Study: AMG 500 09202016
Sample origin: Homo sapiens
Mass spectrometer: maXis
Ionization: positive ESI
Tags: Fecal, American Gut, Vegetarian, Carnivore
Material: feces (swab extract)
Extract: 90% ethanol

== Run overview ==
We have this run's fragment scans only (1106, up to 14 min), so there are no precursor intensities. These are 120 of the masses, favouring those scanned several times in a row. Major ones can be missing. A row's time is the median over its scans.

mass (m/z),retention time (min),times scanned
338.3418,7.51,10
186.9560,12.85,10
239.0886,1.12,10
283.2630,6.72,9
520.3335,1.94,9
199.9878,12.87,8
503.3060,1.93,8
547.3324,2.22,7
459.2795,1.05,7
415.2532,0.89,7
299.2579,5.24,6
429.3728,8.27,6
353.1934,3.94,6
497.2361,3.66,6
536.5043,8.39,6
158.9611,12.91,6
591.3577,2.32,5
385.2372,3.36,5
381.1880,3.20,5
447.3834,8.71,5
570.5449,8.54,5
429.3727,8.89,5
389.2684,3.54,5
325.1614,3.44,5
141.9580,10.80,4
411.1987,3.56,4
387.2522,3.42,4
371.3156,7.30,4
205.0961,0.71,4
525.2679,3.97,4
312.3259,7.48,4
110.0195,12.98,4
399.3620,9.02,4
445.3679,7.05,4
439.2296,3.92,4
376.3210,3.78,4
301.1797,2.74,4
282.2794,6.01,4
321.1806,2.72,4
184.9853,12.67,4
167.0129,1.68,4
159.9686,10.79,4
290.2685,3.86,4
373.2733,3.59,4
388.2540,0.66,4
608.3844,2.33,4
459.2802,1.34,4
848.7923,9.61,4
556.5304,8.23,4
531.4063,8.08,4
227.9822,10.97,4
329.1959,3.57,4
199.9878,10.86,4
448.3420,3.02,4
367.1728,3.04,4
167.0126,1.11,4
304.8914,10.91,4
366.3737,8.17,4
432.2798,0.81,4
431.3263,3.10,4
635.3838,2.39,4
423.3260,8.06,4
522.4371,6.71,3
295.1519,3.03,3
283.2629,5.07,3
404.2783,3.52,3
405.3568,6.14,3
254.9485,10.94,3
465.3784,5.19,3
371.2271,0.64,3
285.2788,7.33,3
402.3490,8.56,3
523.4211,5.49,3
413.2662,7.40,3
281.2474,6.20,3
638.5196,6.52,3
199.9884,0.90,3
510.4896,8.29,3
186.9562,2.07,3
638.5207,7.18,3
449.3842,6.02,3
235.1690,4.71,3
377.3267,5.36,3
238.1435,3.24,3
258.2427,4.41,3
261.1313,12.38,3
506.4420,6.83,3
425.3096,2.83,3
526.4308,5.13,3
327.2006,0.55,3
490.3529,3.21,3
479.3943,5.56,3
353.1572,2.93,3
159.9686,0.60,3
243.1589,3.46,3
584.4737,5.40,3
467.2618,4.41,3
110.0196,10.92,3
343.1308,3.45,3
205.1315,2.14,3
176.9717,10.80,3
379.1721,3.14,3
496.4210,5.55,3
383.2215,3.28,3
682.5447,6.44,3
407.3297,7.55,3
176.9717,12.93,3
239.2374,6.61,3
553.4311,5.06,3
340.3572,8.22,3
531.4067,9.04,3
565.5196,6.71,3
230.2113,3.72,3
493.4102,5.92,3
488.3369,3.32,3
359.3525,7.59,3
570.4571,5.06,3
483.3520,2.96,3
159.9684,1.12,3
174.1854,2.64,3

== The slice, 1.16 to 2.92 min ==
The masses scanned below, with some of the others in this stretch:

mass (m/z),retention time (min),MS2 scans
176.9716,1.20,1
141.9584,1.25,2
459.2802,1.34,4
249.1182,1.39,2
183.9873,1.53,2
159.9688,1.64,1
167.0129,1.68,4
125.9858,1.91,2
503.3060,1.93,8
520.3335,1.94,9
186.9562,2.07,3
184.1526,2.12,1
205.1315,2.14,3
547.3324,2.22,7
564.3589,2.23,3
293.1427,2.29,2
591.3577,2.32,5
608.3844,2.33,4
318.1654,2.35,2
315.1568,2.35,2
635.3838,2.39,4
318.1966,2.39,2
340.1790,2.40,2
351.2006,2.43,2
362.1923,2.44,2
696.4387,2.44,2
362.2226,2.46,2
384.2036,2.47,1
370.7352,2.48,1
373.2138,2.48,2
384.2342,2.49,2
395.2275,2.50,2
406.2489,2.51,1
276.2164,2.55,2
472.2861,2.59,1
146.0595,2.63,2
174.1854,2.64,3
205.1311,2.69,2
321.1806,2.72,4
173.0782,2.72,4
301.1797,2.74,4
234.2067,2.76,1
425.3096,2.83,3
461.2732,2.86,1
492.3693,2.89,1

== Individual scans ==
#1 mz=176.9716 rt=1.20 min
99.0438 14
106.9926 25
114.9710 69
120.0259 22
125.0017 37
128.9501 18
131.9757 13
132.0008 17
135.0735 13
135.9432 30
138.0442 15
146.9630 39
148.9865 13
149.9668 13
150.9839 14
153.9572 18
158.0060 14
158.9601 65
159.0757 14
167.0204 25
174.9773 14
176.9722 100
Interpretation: Assigned ions: 158.9601 CH5O5P2+, 128.9501 H3O4P2+, 114.9710 H5O3P2+. Best ion formula, uncertain: CH7O6P2+. Some main peaks are unassigned, so the spectrum may be mixed.

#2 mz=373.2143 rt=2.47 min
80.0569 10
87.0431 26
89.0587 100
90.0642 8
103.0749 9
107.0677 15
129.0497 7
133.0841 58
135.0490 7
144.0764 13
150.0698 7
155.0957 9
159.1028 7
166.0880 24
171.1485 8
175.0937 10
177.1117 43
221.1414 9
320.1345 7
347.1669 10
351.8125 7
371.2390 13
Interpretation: Probably not a sample metabolite as such: magnesium adduct ion, MgC11H33N4O8+.

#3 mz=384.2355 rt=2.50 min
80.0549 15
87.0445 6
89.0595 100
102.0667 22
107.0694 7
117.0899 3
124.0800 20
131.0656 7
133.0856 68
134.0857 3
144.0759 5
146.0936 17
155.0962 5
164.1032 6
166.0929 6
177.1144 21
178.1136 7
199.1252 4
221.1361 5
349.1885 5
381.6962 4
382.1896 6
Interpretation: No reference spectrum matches. No confident formula. Low-mass fragments fit 144.0759 C5H10N3O2+, 107.0694 C4H11O3+, 89.0595 C4H9O2+, 87.0445 C4H7O2+.

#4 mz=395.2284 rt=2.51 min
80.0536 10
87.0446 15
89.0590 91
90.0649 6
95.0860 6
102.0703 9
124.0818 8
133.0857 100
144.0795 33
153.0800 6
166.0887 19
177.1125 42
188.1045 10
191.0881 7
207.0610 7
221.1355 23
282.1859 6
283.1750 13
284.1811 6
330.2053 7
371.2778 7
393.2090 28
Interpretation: Best ion formula, uncertain: C18H35O9+. A better scan would help confirm this.

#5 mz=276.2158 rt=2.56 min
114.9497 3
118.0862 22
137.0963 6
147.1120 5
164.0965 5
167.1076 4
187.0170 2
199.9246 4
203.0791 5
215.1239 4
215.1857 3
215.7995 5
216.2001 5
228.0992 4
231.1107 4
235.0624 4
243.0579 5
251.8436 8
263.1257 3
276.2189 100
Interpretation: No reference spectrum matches. No confident formula. Low-mass fragments fit 118.0862 C5H12NO2+.

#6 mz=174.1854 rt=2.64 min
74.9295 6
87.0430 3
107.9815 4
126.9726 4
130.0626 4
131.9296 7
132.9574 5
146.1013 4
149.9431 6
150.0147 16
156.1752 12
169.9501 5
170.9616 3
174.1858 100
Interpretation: Best ion formula, uncertain: C10H24NO+.

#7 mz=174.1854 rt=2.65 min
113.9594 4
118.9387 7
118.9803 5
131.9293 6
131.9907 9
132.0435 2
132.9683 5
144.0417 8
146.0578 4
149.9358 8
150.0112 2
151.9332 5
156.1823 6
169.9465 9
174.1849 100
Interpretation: Best ion formula, uncertain: C10H24NO+. A better scan would help confirm this.

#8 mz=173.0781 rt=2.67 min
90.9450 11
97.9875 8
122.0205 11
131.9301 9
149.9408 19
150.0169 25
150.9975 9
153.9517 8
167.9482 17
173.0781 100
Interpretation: Ion formula C6H14NaO4+; adduct and structure open. This ion alone may not settle the call.

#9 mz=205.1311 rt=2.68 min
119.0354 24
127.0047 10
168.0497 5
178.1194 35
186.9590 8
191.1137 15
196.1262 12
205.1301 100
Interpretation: Ion formula C10H18N2NaO+; adduct and structure open. A better scan would help confirm this.

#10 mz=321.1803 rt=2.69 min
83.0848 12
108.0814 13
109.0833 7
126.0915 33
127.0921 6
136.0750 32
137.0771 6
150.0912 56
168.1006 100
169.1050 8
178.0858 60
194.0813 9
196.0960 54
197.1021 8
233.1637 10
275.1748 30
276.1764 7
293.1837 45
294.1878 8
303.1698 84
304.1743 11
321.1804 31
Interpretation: Assigned product ions: 303.1698 C17H23N2O3+, 178.0858 C10H12NO2+, 150.0912 C9H12NO+. C17H25N2O4+; most likely C17H24N2O4 as [M+H]+. No structure assigned.

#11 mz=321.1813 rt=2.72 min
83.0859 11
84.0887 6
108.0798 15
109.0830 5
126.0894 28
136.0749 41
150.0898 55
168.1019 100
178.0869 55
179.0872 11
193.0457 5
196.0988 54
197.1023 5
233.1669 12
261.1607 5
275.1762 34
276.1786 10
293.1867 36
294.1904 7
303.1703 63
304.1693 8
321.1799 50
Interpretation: Fragment formulas: 303.1703 C17H23N2O3+, 293.1867 C16H25N2O3+, 275.1762 C16H23N2O2+, 178.0869 C10H12NO2+, 168.1019 C9H14NO2+, 136.0749 C8H10NO+. C17H25N2O4+; most likely C17H24N2O4 as [M+H]+. No structure assigned.

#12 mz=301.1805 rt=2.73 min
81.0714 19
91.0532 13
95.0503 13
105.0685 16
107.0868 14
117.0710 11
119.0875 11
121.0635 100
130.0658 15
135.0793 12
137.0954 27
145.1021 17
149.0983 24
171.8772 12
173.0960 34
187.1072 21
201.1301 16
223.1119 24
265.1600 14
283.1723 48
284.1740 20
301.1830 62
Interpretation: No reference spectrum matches. No confident formula. Precursor loses 2 H2O to 265.1600.

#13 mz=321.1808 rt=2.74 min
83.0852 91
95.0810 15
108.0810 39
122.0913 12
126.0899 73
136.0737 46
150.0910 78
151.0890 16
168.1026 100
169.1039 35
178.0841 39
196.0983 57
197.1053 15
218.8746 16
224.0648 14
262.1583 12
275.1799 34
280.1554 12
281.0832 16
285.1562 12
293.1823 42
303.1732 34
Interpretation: Ion formula C17H25N2O4+; adduct and structure open. A better scan would help confirm this.

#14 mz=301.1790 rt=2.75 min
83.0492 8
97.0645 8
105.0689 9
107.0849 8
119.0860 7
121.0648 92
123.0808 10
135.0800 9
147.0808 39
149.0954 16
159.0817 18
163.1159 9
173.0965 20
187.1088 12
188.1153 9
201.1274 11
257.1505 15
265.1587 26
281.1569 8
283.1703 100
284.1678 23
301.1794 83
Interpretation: Fragments: 283.1703 C19H23O2+, 265.1587 C19H21O+, 147.0808 C10H11O+, 121.0648 C8H9O+. Ion formula C19H25O3+; adduct and structure open. Likely class: Steroids and steroid derivatives.

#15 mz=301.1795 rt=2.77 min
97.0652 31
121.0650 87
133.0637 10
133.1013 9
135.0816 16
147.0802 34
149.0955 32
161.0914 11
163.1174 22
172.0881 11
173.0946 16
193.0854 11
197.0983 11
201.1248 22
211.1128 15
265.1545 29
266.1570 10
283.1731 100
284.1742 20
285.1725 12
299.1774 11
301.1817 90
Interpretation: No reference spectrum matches. No confident formula. Low-mass fragments fit 133.1013 C10H13+, 121.0650 C8H9O+, 97.0652 C6H9O+.

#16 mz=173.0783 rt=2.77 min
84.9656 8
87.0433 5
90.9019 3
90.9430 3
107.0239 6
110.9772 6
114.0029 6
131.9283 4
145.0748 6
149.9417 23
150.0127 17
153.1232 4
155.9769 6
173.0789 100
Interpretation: Best ion formula, uncertain: C6H14NaO4+. This ion alone may not settle the call.

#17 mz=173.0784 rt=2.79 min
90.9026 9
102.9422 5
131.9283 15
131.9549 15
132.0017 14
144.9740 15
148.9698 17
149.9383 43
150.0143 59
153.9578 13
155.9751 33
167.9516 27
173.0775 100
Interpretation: Best ion formula, uncertain: C6H14NaO4+. This ion alone may not settle the call. Some main peaks are unassigned, so the spectrum may be mixed.

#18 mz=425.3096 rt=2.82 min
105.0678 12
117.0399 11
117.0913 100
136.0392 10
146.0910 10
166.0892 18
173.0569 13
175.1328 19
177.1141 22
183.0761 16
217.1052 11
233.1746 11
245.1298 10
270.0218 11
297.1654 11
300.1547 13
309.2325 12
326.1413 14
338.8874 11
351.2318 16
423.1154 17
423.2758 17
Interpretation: Fragments: 175.1328 C9H19O3+, 117.0913 C6H13O2+. [M+H]+ of C21H44O8, probably PPG (7), CC(O)COC(C)COC(C)COC(C)COC(C)COC(C)COC(C)CO. Some main peaks are unassigned, so the spectrum may be mixed.

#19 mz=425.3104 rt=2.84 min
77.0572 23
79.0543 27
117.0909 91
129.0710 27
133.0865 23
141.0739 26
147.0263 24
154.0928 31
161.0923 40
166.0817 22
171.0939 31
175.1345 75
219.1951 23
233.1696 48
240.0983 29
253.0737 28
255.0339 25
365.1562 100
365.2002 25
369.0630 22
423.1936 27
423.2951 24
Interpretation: Fragment formulas: 219.1951 C12H27O3+, 133.0865 C6H13O3+, 117.0909 C6H13O2+, 79.0543 C6H7+. Best ion formula, uncertain: C21H45O8+. Some main peaks are unassigned, so the spectrum may be mixed.

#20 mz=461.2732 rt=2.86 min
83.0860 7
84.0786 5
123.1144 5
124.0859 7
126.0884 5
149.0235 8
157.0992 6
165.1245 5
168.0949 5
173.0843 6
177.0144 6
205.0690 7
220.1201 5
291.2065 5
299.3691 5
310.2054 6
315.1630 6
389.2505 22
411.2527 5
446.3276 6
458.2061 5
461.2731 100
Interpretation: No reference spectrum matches. No confident formula. Low-mass fragments fit 124.0859 C6H10N3+, 83.0860 C6H11+.

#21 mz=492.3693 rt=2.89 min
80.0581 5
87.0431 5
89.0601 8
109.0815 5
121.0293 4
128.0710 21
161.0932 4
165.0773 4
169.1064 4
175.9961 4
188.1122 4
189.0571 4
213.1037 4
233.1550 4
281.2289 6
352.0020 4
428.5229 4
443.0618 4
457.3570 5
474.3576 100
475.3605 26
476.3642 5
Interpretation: Fragments: 474.3576 C29H48NO4+, 128.0710 C6H10NO2+, 87.0431 C4H7O2+. Best ion formula, uncertain: C29H50NO5+.

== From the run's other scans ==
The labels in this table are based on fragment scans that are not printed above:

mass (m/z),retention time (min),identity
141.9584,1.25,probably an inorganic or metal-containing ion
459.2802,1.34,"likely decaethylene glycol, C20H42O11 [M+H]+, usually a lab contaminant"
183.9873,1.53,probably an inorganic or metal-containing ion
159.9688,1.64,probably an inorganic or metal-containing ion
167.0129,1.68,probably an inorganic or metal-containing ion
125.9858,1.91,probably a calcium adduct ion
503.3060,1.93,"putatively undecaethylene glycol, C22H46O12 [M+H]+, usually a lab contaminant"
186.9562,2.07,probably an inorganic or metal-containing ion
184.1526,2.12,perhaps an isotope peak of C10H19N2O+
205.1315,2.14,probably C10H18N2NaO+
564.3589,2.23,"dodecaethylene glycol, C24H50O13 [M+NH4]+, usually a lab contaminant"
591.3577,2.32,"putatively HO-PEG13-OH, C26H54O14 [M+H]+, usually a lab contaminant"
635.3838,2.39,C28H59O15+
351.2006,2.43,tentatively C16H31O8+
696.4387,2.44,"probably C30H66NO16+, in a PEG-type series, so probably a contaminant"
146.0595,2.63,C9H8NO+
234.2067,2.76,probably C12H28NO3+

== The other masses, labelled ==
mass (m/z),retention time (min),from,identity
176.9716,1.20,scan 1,tentatively CH7O6P2+ (the spectrum may be mixed)
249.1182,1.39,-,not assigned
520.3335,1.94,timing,"probably [M+NH4]+ of the molecule that gives 503.3060 (putatively undecaethylene glycol), usually a lab contaminant"
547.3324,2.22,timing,"probably [M+H]+ of the molecule that gives 564.3589 (dodecaethylene glycol), usually a lab contaminant"
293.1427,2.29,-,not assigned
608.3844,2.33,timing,"probably [M+NH4]+ of the molecule that gives 591.3577 (putatively HO-PEG13-OH), usually a lab contaminant"
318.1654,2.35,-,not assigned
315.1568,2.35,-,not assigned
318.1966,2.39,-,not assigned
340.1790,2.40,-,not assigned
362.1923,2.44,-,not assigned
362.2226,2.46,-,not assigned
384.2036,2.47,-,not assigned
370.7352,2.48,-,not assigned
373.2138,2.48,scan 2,probably a magnesium adduct ion
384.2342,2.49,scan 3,not assigned
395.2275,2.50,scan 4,tentatively C18H35O9+
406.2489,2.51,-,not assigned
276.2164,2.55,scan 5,not assigned
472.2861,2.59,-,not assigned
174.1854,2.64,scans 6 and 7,tentatively C10H24NO+
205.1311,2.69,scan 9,probably C10H18N2NaO+
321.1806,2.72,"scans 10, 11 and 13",probably C17H24N2O4 [M+H]+
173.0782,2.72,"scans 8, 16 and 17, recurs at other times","probably C6H14NaO4+ (perhaps background, or a peak's tail)"
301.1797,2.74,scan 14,C19H25O3+
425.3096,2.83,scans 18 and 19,"likely PPG (7), C21H44O8 [M+H]+ (the spectrum may be mixed), usually a lab contaminant"
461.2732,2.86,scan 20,not assigned
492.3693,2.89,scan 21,tentatively C29H50NO5+

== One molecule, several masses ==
- At 1.93 min, 2 masses probably come from one molecule, putatively undecaethylene glycol (C22H46O12), usually a lab contaminant: 503.3060 [M+H]+ and 520.3335 [M+NH4]+.
- At 2.23 min, 2 masses probably come from one molecule, dodecaethylene glycol (C24H50O13), usually a lab contaminant: 564.3589 [M+NH4]+ and 547.3324 [M+H]+.
- At 2.32 min, 2 masses probably come from one molecule, putatively HO-PEG13-OH (C26H54O14), usually a lab contaminant: 591.3577 [M+H]+ and 608.3844 [M+NH4]+.